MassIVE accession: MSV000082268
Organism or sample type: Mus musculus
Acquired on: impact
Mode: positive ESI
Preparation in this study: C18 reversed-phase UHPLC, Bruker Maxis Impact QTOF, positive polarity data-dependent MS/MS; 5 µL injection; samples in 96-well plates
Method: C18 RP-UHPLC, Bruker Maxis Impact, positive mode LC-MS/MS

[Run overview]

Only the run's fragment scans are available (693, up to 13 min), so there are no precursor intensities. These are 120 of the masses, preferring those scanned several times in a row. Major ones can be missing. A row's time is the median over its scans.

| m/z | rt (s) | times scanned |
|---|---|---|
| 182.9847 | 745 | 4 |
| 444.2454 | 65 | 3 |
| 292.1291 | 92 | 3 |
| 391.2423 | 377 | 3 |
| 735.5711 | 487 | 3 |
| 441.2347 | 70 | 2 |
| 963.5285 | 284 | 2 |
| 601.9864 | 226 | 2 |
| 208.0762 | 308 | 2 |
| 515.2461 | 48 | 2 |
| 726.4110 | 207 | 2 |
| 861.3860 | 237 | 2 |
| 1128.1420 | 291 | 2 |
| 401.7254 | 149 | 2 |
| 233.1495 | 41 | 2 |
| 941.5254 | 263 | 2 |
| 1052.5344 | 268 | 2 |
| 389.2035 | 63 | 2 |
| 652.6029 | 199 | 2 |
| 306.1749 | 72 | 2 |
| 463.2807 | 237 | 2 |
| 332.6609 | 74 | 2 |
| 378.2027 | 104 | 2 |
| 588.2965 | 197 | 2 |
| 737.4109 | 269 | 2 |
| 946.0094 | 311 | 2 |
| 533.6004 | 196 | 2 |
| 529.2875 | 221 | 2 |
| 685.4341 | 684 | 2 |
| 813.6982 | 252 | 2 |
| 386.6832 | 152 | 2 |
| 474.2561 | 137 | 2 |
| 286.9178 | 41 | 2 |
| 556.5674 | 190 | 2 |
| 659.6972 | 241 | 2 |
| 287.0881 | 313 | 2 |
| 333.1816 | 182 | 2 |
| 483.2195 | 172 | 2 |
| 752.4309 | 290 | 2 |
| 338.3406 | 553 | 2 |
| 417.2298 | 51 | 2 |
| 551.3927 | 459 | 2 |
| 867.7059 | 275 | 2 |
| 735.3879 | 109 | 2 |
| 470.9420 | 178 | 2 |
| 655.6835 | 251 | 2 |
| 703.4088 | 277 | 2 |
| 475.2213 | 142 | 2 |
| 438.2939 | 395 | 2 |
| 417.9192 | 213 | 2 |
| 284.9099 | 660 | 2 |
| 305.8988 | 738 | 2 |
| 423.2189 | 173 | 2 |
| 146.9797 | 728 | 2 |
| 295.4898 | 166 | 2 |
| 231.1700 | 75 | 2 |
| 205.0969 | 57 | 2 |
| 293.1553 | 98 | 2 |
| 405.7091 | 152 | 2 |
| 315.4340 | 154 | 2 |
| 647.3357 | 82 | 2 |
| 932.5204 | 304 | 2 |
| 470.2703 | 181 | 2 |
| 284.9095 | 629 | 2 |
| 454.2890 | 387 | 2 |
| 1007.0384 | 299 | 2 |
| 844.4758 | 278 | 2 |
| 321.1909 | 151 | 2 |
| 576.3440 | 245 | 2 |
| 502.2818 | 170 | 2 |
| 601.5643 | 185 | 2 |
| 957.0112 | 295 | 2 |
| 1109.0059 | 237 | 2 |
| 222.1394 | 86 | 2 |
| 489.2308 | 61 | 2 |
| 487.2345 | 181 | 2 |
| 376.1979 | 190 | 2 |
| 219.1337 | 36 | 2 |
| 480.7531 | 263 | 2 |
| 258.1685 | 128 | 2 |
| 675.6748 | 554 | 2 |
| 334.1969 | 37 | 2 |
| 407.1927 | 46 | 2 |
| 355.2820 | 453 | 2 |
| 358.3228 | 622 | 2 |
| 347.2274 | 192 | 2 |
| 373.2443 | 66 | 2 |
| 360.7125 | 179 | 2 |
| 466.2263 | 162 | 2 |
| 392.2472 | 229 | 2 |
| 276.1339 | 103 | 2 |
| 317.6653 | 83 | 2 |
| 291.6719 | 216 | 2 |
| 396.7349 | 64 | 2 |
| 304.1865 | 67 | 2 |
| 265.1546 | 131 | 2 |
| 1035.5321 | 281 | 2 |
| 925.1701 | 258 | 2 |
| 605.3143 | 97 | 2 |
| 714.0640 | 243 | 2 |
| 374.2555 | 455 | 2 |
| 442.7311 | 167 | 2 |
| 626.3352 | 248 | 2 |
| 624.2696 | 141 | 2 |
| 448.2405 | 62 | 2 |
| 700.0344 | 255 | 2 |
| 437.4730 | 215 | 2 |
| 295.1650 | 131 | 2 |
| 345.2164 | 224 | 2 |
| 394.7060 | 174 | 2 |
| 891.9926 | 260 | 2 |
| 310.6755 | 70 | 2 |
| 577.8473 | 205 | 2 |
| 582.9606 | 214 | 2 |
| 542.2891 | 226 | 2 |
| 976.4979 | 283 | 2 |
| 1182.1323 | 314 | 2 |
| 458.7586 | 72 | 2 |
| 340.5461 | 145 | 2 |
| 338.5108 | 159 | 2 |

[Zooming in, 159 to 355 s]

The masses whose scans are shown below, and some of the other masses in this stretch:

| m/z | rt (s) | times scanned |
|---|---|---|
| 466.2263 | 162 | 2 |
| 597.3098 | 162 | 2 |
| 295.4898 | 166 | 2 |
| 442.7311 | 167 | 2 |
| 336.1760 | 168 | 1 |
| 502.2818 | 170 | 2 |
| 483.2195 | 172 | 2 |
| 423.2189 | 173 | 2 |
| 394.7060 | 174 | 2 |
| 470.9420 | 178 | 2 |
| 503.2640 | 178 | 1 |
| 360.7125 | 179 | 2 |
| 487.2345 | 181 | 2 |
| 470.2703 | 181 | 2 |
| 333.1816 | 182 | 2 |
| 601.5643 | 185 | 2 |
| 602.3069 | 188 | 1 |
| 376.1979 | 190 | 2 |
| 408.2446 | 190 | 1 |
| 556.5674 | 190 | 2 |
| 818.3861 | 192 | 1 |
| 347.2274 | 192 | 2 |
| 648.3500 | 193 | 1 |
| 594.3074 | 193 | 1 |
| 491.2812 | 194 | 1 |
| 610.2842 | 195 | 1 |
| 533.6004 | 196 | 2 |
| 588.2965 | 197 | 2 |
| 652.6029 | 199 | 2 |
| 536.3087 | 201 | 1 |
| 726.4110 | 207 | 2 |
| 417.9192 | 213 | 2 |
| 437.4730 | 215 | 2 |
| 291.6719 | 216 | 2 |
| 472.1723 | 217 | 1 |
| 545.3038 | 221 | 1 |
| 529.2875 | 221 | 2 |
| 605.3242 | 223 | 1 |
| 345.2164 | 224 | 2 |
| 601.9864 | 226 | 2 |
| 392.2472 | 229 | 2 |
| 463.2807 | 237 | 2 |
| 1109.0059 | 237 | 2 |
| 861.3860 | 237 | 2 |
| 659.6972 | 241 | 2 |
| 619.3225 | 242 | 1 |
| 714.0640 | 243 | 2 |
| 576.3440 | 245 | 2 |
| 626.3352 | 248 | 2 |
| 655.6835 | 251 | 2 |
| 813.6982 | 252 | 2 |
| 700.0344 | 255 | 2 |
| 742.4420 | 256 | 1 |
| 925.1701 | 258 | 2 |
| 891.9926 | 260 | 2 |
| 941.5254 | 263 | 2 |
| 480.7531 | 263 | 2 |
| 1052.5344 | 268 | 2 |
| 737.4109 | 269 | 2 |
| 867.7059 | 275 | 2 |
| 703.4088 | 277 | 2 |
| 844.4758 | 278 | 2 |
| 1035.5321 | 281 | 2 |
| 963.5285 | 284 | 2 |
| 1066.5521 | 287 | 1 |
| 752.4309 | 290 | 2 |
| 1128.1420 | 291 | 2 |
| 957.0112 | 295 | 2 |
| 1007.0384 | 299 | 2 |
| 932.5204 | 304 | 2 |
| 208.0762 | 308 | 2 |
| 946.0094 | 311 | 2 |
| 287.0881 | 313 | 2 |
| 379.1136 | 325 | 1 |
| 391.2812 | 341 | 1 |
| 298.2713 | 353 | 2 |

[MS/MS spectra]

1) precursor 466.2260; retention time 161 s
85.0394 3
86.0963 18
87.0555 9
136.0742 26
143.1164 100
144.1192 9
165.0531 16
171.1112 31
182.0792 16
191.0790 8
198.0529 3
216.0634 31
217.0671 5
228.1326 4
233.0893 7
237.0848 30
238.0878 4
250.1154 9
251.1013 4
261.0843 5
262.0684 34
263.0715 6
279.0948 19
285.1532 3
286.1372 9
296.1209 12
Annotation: Ion C21H32N5O7+, likely [M+H]+ of C21H31N5O7; structure open. A better scan would help confirm this.
Chance of each structure for C21H31N5O7 [M+H]+: CC(C)CC(NC(=O)CN)C(=O)NC(CC(N)=O)C(=O)NC(Cc1ccc(O)cc1)C(=O)O (in silico) (12%) | none of these (88%)
Fragment ions: m/z 86.0963 C5H12N+ | m/z 87.0555 C3H7N2O+ | m/z 136.0742 C8H10NO+ | m/z 143.1164 C7H15N2O+ | m/z 165.0531 C9H9O3+ | m/z 171.1112 C8H15N2O2+ | m/z 228.1326 C10H18N3O3+ | m/z 251.1013 C12H15N2O4+

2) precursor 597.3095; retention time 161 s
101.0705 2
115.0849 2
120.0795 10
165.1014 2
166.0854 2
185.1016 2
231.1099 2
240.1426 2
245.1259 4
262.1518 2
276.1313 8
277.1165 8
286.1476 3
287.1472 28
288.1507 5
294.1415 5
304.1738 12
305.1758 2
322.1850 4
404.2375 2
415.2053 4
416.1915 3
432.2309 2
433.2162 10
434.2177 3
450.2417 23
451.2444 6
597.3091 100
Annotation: Ion C29H41N8O6+, likely [M+H]+ of C29H40N8O6; structure open. A better scan would help confirm this.
Chance of each structure for C29H40N8O6 [M+H]+: N=C(N)NCCCC(NC(=O)C(N)Cc1ccccc1)C(=O)NC(CCC(N)=O)C(=O)NC(Cc1ccccc1)C(=O)O (in silico) (19%) | none of these (81%)
Fragment ions: m/z 101.0705 C4H9N2O+ | m/z 165.1014 C9H13N2O+ | m/z 166.0854 C9H12NO2+ | m/z 185.1016 C7H13N4O2+ | m/z 597.3091 precursor

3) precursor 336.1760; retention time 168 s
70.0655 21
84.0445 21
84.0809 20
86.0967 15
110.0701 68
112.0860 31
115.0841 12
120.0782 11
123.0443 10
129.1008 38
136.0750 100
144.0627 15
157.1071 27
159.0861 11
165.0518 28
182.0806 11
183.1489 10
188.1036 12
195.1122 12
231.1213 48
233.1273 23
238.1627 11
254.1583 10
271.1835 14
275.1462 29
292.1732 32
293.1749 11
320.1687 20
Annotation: Best ion formula, uncertain: C18H26NO5+. A better scan would help confirm this.

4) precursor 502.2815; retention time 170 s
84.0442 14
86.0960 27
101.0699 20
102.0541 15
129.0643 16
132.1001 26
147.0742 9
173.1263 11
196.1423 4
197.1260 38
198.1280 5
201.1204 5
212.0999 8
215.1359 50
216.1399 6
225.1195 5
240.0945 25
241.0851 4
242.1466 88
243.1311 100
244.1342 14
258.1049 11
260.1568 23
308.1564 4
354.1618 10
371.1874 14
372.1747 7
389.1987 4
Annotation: Best ion formula, uncertain: C22H40N5O8+. A better scan would help confirm this.
Fragment ions: m/z 84.0442 C4H6NO+ | m/z 86.0960 C5H12N+ | m/z 101.0699 C4H9N2O+ | m/z 102.0541 C4H8NO2+ | m/z 225.1195 C6H17N4O5+ | m/z 260.1568 C11H22N3O4+ | m/z 371.1874 C16H27N4O6+ | m/z 372.1747 C16H26N3O7+ | m/z 389.1987 C16H29N4O7+

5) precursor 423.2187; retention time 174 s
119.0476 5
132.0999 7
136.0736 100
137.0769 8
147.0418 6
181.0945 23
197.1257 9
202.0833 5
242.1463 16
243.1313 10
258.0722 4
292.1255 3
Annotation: Ion C20H31N4O6+, likely [M+H]+ of C20H30N4O6; structure open. A better scan would help confirm this.
Chance of each structure for C20H30N4O6 [M+H]+: Tyr-Gln-Leu, CC(C)CC(NC(=O)C(CCC(N)=O)NC(=O)C(N)Cc1ccc(O)cc1)C(=O)O (25%) | Tyr-Gln-Ile, CCC(C)C(NC(=O)C(CCC(N)=O)NC(=O)C(N)Cc1ccc(O)cc1)C(=O)O (8%) | none of these (67%)
Fragment ions: m/z 242.1463 C11H20N3O3+ | m/z 258.0722 C9H12N3O6+

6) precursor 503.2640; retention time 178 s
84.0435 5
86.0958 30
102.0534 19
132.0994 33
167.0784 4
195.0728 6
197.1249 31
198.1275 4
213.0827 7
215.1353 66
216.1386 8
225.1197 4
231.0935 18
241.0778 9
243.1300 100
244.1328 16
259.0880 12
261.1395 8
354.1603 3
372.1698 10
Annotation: Best ion formula, uncertain: C22H39N4O9+. A better scan would help confirm this.
Chance of each structure for C22H38N4O9 [M+H]+: CC(C)CC(N)C(=O)NC(CCC(=O)O)C(=O)NC(CCC(=O)O)C(=O)NC(CC(C)C)C(=O)O (21%) | none of these (79%)
Fragment ions: m/z 84.0435 C4H6NO+ | m/z 86.0958 C5H12N+ | m/z 195.0728 C4H11N4O5+ | m/z 197.1249 C5H17N4O4+ | m/z 213.0827 C4H13N4O6+ | m/z 243.1300 C6H19N4O6+ | m/z 261.1395 C18H17N2+

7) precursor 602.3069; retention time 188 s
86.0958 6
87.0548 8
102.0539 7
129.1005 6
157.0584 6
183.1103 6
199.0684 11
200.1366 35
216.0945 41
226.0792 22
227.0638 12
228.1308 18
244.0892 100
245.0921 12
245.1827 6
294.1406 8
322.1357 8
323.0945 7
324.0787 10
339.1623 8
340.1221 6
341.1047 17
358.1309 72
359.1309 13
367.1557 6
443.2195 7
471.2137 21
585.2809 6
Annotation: Ion C25H44N7O10+, likely [M+H]+ of C25H43N7O10; structure open. A better scan would help confirm this.
Chance of each structure for C25H43N7O10 [M+H]+: CC(C)CC(NC(=O)C(CC(C)C)NC(=O)C(CC(N)=O)NC(=O)C(CCC(=O)O)NC(=O)C(N)CC(N)=O)C(=O)O (13%) | none of these (87%)
Fragment ions: m/z 86.0958 C5H12N+ | m/z 87.0548 C3H7N2O+ | m/z 102.0539 C4H8NO2+ | m/z 228.1308 C5H18N5O5+ | m/z 245.1827 C12H25N2O3+ | m/z 471.2137 C19H31N6O8+ | m/z 585.2809 C25H41N6O10+ loss of NH3

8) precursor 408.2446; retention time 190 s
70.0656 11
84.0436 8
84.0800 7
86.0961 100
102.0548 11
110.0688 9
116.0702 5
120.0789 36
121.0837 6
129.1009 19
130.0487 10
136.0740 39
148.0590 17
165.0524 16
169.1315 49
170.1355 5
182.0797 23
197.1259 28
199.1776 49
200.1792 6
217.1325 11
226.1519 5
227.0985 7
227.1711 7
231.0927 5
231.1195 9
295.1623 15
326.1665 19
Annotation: Ion C21H34N3O5+, likely [M+H]+ of C21H33N3O5; structure open. A better scan would help confirm this.
Chance of each structure for C21H33N3O5 [M+H]+: Ile-Ile-Tyr, CCC(C)C(N)C(=O)NC(C(=O)NC(Cc1ccc(O)cc1)C(=O)O)C(C)CC (10%) | Ile-Leu-Tyr, CCC(C)C(N)C(=O)NC(CC(C)C)C(=O)NC(Cc1ccc(O)cc1)C(=O)O (6%) | Leu-Leu-Tyr, CC(C)CC(N)C(=O)NC(CC(C)C)C(=O)NC(Cc1ccc(O)cc1)C(=O)O (5%) | Leu-Ile-Tyr, CCC(C)C(NC(=O)C(N)CC(C)C)C(=O)NC(Cc1ccc(O)cc1)C(=O)O (4%) | none of these (75%)
Fragment ions: m/z 70.0656 C4H8N+ | m/z 84.0436 C4H6NO+ | m/z 84.0800 C5H10N+ | m/z 86.0961 C5H12N+ | m/z 102.0548 C4H8NO2+ | m/z 116.0702 C5H10NO2+ | m/z 130.0487 C5H8NO3+ | m/z 136.0740 C8H10NO+ | m/z 148.0590 C5H10NO4+ | m/z 169.1315 C9H17N2O+ | m/z 182.0797 C9H12NO3+ | m/z 197.1259 C10H17N2O2+ | m/z 199.1776 C11H23N2O+ | m/z 217.1325 C13H17N2O+ | m/z 226.1519 C11H20N3O2+ | m/z 231.1195 C11H19O5+ | m/z 295.1623 C15H23N2O4+ | m/z 326.1665 C15H24N3O5+ loss of C6H10

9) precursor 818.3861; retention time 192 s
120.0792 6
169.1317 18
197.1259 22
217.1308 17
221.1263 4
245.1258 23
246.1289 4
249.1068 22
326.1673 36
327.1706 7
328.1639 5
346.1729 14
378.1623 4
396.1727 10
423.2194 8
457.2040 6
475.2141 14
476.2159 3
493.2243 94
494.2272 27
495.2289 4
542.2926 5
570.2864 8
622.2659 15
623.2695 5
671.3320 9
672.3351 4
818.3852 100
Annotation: Ion C38H56N7O13+, likely [M+H]+ of C38H55N7O13; structure open.
Chance of each structure for C38H55N7O13 [M+H]+: CC(C)C(NC(=O)C1CCCN1)C(=O)NC(CCC(=O)O)C(=O)N1CCCC1C(=O)NC(Cc1ccccc1)C(=O)NC(C(=O)NC(CCC(=O)O)C(=O)O)C(C)O (in silico) (19%) | none of these (81%)

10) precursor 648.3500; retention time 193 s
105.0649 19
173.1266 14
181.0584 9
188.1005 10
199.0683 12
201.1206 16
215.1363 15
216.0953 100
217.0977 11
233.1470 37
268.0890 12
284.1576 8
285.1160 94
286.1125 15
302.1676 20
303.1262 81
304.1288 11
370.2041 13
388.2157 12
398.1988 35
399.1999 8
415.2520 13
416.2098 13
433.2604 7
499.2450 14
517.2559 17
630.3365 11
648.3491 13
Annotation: Ion C27H50N7O11+, likely [M+H]+ of C27H49N7O11; structure open.
Fragment ions: m/z 105.0649 C3H9N2O2+ | m/z 233.1470 C10H21N2O4+ | m/z 499.2450 C21H35N6O8+ | m/z 517.2559 C21H37N6O9+ | m/z 630.3365 C27H48N7O10+ loss of H2O | m/z 648.3491 precursor

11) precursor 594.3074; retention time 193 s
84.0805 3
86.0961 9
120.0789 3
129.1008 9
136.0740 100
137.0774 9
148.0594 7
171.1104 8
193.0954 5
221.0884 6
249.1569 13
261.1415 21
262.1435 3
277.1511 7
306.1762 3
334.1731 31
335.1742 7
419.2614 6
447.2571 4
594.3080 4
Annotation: Ion C28H44N5O9+, likely [M+H]+ of C28H43N5O9; structure open. A better scan would help confirm this.
Fragment ions: m/z 86.0961 C5H12N+ | m/z 193.0954 C10H13N2O2+ | m/z 221.0884 C6H13N4O5+ | m/z 261.1415 C11H21N2O5+ | m/z 594.3080 precursor

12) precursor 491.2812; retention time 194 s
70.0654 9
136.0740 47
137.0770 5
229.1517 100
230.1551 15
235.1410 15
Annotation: Best ion formula, uncertain: C25H39N4O6+.
Fragment ions: m/z 70.0654 C4H8N+ | m/z 229.1517 C11H21N2O3+

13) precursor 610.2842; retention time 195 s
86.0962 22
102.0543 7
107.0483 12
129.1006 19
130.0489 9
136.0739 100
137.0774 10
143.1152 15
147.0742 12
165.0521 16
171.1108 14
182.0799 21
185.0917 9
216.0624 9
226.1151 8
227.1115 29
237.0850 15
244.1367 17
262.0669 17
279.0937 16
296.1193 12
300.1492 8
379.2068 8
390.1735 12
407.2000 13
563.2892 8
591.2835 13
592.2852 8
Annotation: [M+Na]+ of C29H41N5O8; a weak lead is CC(C)C(NC(=O)C1CCCN1)C(=O)NC(CCC(=O)O)C(=O)N1CCCC1C(=O)NC(Cc1ccccc1)C(=O)O or something close to it. This ion alone may not settle the call.
Fragment ions: m/z 86.0962 C5H12N+ | m/z 102.0543 C4H8NO2+ | m/z 165.0521 C7H10NaO3+ | m/z 244.1367 C7H19N5NaO3+

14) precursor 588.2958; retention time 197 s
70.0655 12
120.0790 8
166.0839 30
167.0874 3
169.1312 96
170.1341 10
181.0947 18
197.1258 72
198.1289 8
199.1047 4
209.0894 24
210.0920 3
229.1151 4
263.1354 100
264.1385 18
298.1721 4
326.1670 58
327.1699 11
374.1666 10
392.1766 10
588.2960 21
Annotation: [M+H]+ of C29H41N5O8; a weak lead is CC(C)C(NC(=O)C1CCCN1)C(=O)NC(CCC(=O)O)C(=O)N1CCCC1C(=O)NC(Cc1ccccc1)C(=O)O or something close to it. A better scan would help confirm this.
Fragment ions: m/z 70.0655 C4H8N+ | m/z 588.2960 precursor

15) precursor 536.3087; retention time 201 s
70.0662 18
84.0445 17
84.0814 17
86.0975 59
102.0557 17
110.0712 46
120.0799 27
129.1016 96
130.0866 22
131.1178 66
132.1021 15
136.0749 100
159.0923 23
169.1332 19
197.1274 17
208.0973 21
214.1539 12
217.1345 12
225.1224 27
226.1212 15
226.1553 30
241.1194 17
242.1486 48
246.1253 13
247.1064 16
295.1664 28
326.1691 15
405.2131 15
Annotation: Ion C26H42N5O7+, likely [M+H]+ of C26H41N5O7; structure open. A better scan would help confirm this.
Fragment ions: m/z 70.0662 C4H8N+ | m/z 84.0445 C4H6NO+ | m/z 84.0814 C5H10N+ | m/z 86.0975 C5H12N+ | m/z 102.0557 C4H8NO2+ | m/z 110.0712 C5H8N3+ | m/z 130.0866 C6H12NO2+ | m/z 131.1178 C6H15N2O+ | m/z 132.1021 C6H14NO2+ | m/z 136.0749 C8H10NO+ | m/z 159.0923 C10H11N2+ | m/z 169.1332 C9H17N2O+ | m/z 197.1274 C10H17N2O2+ | m/z 208.0973 C11H14NO3+ | m/z 214.1539 C10H20N3O2+ | m/z 217.1345 C13H17N2O+ | m/z 225.1224 C11H17N2O3+ | m/z 226.1212 C15H16NO+ | m/z 226.1553 C11H20N3O2+ | m/z 242.1486 C11H20N3O3+ | m/z 247.1064 C13H15N2O3+

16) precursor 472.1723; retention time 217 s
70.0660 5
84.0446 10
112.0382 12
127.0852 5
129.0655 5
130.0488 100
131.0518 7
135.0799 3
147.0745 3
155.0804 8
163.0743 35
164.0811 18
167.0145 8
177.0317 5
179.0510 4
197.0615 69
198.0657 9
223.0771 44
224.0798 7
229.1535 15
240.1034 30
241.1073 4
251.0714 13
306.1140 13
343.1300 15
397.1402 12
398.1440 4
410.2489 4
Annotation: Ion C20H30N3O8S+, likely [M+H]+ of C20H29N3O8S; structure open. A better scan would help confirm this.
Chance of each structure for C20H29N3O8S [M+H]+: CC(C)(C)c1cc(O)c(SCC(NC(=O)CCC(N)C(=O)O)C(=O)NCC(=O)O)cc1O (10%) | none of these (90%)
Fragment ions: m/z 70.0660 C4H8N+ | m/z 84.0446 C4H6NO+ | m/z 112.0382 C5H6NO2+ | m/z 127.0852 C6H11N2O+ | m/z 129.0655 C5H9N2O2+ | m/z 130.0488 C5H8NO3+ | m/z 155.0804 C7H11N2O2+ | m/z 163.0743 C10H11O2+ | m/z 164.0811 C8H10N3O+ | m/z 167.0145 C8H7O2S+ | m/z 197.0615 C10H13O2S+ | m/z 229.1535 C11H21N2O3+ | m/z 343.1300 C15H23N2O5S+ | m/z 397.1402 C18H25N2O6S+ loss of C2H5NO2

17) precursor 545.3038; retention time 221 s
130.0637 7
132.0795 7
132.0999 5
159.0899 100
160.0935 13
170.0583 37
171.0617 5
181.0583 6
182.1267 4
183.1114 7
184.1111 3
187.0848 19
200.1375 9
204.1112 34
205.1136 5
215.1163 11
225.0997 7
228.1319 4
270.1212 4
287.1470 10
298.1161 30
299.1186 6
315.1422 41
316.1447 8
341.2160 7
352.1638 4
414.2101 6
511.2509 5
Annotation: Ion C27H41N6O6+, likely [M+H]+ of C27H40N6O6; structure open. A better scan would help confirm this.
Chance of each structure for C27H40N6O6 [M+H]+: CC(C)CC(NC(=O)C(NC(=O)C(CCC(N)=O)NC(=O)C(N)Cc1c[nH]c2ccccc12)C(C)C)C(=O)O (in silico) (9%) | CCC(C)C(NC(=O)C(NC(=O)C(CCC(N)=O)NC(=O)C(N)Cc1c[nH]c2ccccc12)C(C)C)C(=O)O (in silico) (5%) | none of these (86%)
Fragment ions: m/z 130.0637 C9H8N+ | m/z 132.0795 C9H10N+ | m/z 159.0899 C10H11N2+ | m/z 183.1114 C9H15N2O2+ | m/z 187.0848 C11H11N2O+ | m/z 200.1375 C9H18N3O2+ | m/z 215.1163 C13H15N2O+ | m/z 414.2101 C21H28N5O4+

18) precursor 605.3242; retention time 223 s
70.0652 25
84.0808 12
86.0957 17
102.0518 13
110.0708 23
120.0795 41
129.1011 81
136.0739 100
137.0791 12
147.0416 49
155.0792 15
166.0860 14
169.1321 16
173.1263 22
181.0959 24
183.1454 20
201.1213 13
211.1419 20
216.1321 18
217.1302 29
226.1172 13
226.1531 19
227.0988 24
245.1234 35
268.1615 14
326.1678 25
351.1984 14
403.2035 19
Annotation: Best ion formula, uncertain: C29H45N6O8+. The call may need more than this one scan.
Fragment ions: m/z 70.0652 C4H8N+ | m/z 84.0808 C5H10N+ | m/z 86.0957 C5H12N+ | m/z 110.0708 C5H8N3+ | m/z 166.0860 C9H12NO2+ | m/z 169.1321 C9H17N2O+ | m/z 181.0959 C9H13N2O2+ | m/z 217.1302 C8H17N4O3+ | m/z 226.1172 C10H16N3O3+ | m/z 226.1531 C11H20N3O2+ | m/z 227.0988 C5H15N4O6+ | m/z 245.1234 C9H17N4O4+

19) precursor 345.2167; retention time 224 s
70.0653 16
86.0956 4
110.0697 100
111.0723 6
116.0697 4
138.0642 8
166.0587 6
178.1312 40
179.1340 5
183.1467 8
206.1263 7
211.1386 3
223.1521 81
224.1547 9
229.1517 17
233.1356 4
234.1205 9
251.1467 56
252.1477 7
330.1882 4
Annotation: Likely magnesium adduct ion: MgC13H34N2O5Na+.

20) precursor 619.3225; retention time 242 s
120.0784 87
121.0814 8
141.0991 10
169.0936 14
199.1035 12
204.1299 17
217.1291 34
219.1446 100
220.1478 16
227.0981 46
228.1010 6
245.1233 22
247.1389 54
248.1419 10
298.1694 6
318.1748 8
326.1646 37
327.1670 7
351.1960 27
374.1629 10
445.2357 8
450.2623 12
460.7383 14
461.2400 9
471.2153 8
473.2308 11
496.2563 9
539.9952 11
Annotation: Best ion formula, uncertain: C33H43N6O6+.
Fragment ions: m/z 199.1035 C4H15N4O5+ | m/z 217.1291 C8H17N4O3+ | m/z 219.1446 C8H19N4O3+ | m/z 227.0981 C5H15N4O6+ | m/z 245.1233 C9H17N4O4+ | m/z 247.1389 C9H19N4O4+ | m/z 298.1694 C9H24N5O6+ | m/z 318.1748 C12H24N5O5+ | m/z 326.1646 C22H20N3+

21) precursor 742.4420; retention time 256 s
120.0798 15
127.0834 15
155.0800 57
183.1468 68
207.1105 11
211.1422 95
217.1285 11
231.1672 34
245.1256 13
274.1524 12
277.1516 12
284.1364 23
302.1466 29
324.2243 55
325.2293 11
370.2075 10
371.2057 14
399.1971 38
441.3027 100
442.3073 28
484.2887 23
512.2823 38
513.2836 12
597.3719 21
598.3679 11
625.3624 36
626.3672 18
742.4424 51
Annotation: [M+H]+ of C38H59N7O8; a weak lead is CCC(C)C(NC(=O)C1CCCN1C(=O)C(Cc1ccccc1)NC(=O)C1CCCN1C(=O)CN)C(=O)NC(CC(C)C)C(=O)NC(C(=O)O)C(C)C or something close to it.
Fragment ions: m/z 155.0800 C7H11N2O2+ | m/z 211.1422 C11H19N2O2+ | m/z 217.1285 C8H17N4O3+ | m/z 231.1672 C11H23N2O3+ | m/z 742.4424 precursor

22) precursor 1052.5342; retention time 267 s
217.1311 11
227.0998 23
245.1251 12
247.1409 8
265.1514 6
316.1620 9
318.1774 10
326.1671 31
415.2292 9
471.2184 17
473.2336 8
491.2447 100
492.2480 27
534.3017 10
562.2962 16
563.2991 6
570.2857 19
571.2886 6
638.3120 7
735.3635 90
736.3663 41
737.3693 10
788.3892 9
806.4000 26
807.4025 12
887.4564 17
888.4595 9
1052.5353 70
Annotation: [M+H]+ of C55H73N9O12; a weak lead is CC(NC(=O)C(NC(=O)C(N)Cc1ccccc1)C(C)C)C(=O)N1CCCC1C(=O)NC(Cc1ccccc1)C(=O)N1CCCC1C(=O)NC(CCC(=O)O)C(=O)NC(C(=O)NC(Cc1ccccc1)C(=O)O)C(C)C or something close to it. A better scan would help confirm this.

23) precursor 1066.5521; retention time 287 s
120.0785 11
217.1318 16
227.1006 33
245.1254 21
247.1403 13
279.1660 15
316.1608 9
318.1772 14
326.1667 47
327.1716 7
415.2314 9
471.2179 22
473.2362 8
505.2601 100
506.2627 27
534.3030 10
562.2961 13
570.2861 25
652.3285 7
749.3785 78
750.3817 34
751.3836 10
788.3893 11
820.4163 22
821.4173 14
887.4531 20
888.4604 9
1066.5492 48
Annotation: Best ion formula, uncertain: C56H76N9O12+. Likely class: Carboxylic acids and derivatives. A better scan would help confirm this.
Fragment ions: m/z 217.1318 C13H17N2O+ | m/z 1066.5492 precursor

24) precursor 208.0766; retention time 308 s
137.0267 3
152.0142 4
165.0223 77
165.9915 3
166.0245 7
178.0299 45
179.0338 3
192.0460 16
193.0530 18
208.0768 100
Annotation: Ion C11H14NOS+, likely [M+H]+ of C11H13NOS; structure open. A better scan would help confirm this.
Fragment ions: m/z 152.0142 C7H6NOS+ loss of C4H8 | m/z 178.0299 C9H8NOS+ loss of C2H6 | m/z 192.0460 C10H10NOS+ loss of CH4 | m/z 208.0768 precursor

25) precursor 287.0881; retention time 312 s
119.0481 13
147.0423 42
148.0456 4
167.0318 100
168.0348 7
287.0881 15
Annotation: [M+H]+ of C16H14O5; a weak lead is Sakuranetin, COc1cc(O)c2c(c1)OC(c1ccc(O)cc1)CC2=O or something close to it.
Chance of each structure for C16H14O5 [M+H]+: Sakuranetin, COc1cc(O)c2c(c1)OC(c1ccc(O)cc1)CC2=O (10%) | none of these (90%)
Fragment ions: m/z 119.0481 C8H7O+ | m/z 147.0423 C9H7O2+ | m/z 167.0318 C8H7O4+ | m/z 287.0881 precursor

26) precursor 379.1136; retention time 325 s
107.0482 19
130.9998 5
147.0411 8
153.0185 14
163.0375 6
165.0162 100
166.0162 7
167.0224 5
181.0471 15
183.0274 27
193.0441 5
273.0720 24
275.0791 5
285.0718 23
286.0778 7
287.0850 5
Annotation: Ion C22H19O6+, likely [M+H]+ of C22H18O6; structure open. A better scan would help confirm this.
Fragment ions: m/z 107.0482 C7H7O+ | m/z 153.0185 C7H5O4+ | m/z 163.0375 C9H7O3+ | m/z 165.0162 C8H5O4+ | m/z 181.0471 C9H9O4+ | m/z 183.0274 C8H7O5+ | m/z 273.0720 C15H13O5+ | m/z 285.0718 C16H13O5+ loss of C6H6O

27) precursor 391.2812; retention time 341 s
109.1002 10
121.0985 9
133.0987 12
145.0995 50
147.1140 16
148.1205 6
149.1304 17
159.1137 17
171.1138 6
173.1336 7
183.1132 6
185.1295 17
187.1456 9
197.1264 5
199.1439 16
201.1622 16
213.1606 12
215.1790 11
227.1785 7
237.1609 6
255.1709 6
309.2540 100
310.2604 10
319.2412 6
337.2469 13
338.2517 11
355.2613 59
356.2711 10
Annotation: Ion C24H39O4+, likely [M+H]+ of C24H38O4; structure open. A better scan would help confirm this.
Fragment ions: m/z 109.1002 C8H13+ | m/z 145.0995 C11H13+ | m/z 149.1304 C11H17+ | m/z 173.1336 C13H17+ | m/z 187.1456 C14H19+ | m/z 201.1622 C15H21+ | m/z 213.1606 C16H21+ | m/z 215.1790 C16H23+ | m/z 227.1785 C17H23+ | m/z 309.2540 C23H33+ | m/z 319.2412 C24H31+ | m/z 355.2613 C24H35O2+ loss of 2 H2O

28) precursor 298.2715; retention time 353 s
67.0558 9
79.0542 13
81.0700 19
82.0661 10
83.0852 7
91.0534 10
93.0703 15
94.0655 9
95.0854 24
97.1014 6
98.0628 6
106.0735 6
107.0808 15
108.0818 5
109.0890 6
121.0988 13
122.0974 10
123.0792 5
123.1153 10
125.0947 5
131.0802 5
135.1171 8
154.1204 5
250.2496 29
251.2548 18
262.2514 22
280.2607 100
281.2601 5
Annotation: Best ion formula, uncertain: C18H36NO2+. This ion alone may not settle the call.
Fragment ions: m/z 67.0558 C5H7+ | m/z 79.0542 C6H7+ | m/z 81.0700 C6H9+ | m/z 82.0661 C5H8N+ | m/z 83.0852 C6H11+ | m/z 91.0534 C7H7+ | m/z 93.0703 C7H9+ | m/z 94.0655 C6H8N+ | m/z 95.0854 C7H11+ | m/z 97.1014 C7H13+ | m/z 122.0974 C8H12N+ | m/z 123.0792 C8H11O+ | m/z 123.1153 C9H15+ | m/z 125.0947 C8H13O+ | m/z 135.1171 C10H15+ | m/z 154.1204 C9H16NO+ | m/z 250.2496 C17H32N+ loss of CH4O2 | m/z 262.2514 C18H32N+ loss of 2 H2O | m/z 280.2607 C18H34NO+ loss of H2O

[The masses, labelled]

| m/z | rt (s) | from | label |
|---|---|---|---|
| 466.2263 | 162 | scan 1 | probably C21H31N5O7 [M+H]+ |
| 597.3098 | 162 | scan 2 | probably C29H40N8O6 [M+H]+ |
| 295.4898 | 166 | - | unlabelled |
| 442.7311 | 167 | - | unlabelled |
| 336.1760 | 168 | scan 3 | tentatively C18H26NO5+ |
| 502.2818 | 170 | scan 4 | tentatively C22H40N5O8+ |
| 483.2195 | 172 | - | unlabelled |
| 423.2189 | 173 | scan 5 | probably C20H30N4O6 [M+H]+ |
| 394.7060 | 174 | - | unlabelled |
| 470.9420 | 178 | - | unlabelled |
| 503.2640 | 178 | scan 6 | tentatively C22H39N4O9+ |
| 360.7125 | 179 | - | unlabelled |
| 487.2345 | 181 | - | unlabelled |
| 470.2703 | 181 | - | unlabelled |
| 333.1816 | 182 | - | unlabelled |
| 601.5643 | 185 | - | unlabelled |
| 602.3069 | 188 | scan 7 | probably C25H43N7O10 [M+H]+ |
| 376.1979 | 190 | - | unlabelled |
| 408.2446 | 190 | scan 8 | probably C21H33N3O5 [M+H]+ |
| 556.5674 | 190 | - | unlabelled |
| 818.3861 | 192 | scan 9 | probably C38H55N7O13 [M+H]+ |
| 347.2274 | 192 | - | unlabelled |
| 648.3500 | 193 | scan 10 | probably C27H49N7O11 [M+H]+ |
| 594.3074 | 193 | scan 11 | probably C28H43N5O9 [M+H]+ |
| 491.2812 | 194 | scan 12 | tentatively C25H39N4O6+ |
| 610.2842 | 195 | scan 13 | tentatively CC(C)C(NC(=O)C1CCCN1)C(=O)NC(CCC(=O)O)C(=O)N1CCCC1C(=O)NC(Cc1ccccc1)C(=O)O or an isomer, C29H41N5O8 [M+Na]+ |
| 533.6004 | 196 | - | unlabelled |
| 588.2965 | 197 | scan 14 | tentatively CC(C)C(NC(=O)C1CCCN1)C(=O)NC(CCC(=O)O)C(=O)N1CCCC1C(=O)NC(Cc1ccccc1)C(=O)O or an isomer, C29H41N5O8 [M+H]+ |
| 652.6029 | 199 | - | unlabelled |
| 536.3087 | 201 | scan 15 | probably C26H41N5O7 [M+H]+ |
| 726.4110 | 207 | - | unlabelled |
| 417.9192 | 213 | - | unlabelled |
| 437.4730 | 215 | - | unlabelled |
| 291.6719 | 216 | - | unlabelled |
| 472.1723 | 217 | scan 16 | probably C20H29N3O8S [M+H]+ |
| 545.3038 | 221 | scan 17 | probably C27H40N6O6 [M+H]+ |
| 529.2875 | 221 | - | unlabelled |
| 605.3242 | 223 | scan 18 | tentatively C29H45N6O8+ |
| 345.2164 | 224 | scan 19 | probably a magnesium adduct ion |
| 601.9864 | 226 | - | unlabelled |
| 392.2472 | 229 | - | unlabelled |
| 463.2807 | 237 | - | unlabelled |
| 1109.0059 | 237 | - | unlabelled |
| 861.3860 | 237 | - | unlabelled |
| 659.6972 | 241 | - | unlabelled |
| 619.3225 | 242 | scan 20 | tentatively C33H43N6O6+ |
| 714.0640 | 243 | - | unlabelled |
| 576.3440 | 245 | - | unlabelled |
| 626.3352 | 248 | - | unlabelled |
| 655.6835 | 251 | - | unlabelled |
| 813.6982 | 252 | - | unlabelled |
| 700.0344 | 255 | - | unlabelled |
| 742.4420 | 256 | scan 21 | tentatively CCC(C)C(NC(=O)C1CCCN1C(=O)C(Cc1ccccc1)NC(=O)C1CCCN1C(=O)CN)C(=O)NC(CC(C)C)C(=O)NC(C(=O)O)C(C)C or an isomer, C38H59N7O8 [M+H]+ |
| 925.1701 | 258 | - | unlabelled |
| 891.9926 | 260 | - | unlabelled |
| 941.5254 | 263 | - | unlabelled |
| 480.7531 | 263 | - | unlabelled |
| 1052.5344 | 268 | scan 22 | tentatively CC(NC(=O)C(NC(=O)C(N)Cc1ccccc1)C(C)C)C(=O)N1CCCC1C(=O)NC(Cc1ccccc1)C(=O)N1CCCC1C(=O)NC(CCC(=O)O)C(=O)NC(C(=O)NC(Cc1ccccc1)C(=O)O)C(C)C or an isomer, C55H73N9O12 [M+H]+ |
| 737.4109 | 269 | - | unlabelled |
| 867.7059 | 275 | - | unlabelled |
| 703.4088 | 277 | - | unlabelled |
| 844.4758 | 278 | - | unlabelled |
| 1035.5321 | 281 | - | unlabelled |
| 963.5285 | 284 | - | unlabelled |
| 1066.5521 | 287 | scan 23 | tentatively C56H76N9O12+ |
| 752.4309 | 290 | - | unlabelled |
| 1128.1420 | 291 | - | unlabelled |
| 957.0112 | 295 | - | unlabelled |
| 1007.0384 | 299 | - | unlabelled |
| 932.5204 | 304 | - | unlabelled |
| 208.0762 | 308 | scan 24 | probably C11H13NOS [M+H]+ |
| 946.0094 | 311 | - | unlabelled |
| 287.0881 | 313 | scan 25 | tentatively Sakuranetin or an isomer, C16H14O5 [M+H]+ |
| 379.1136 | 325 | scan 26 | probably C22H18O6 [M+H]+ |
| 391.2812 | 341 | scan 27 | probably C24H38O4 [M+H]+ |
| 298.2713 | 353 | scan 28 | tentatively C18H36NO2+ |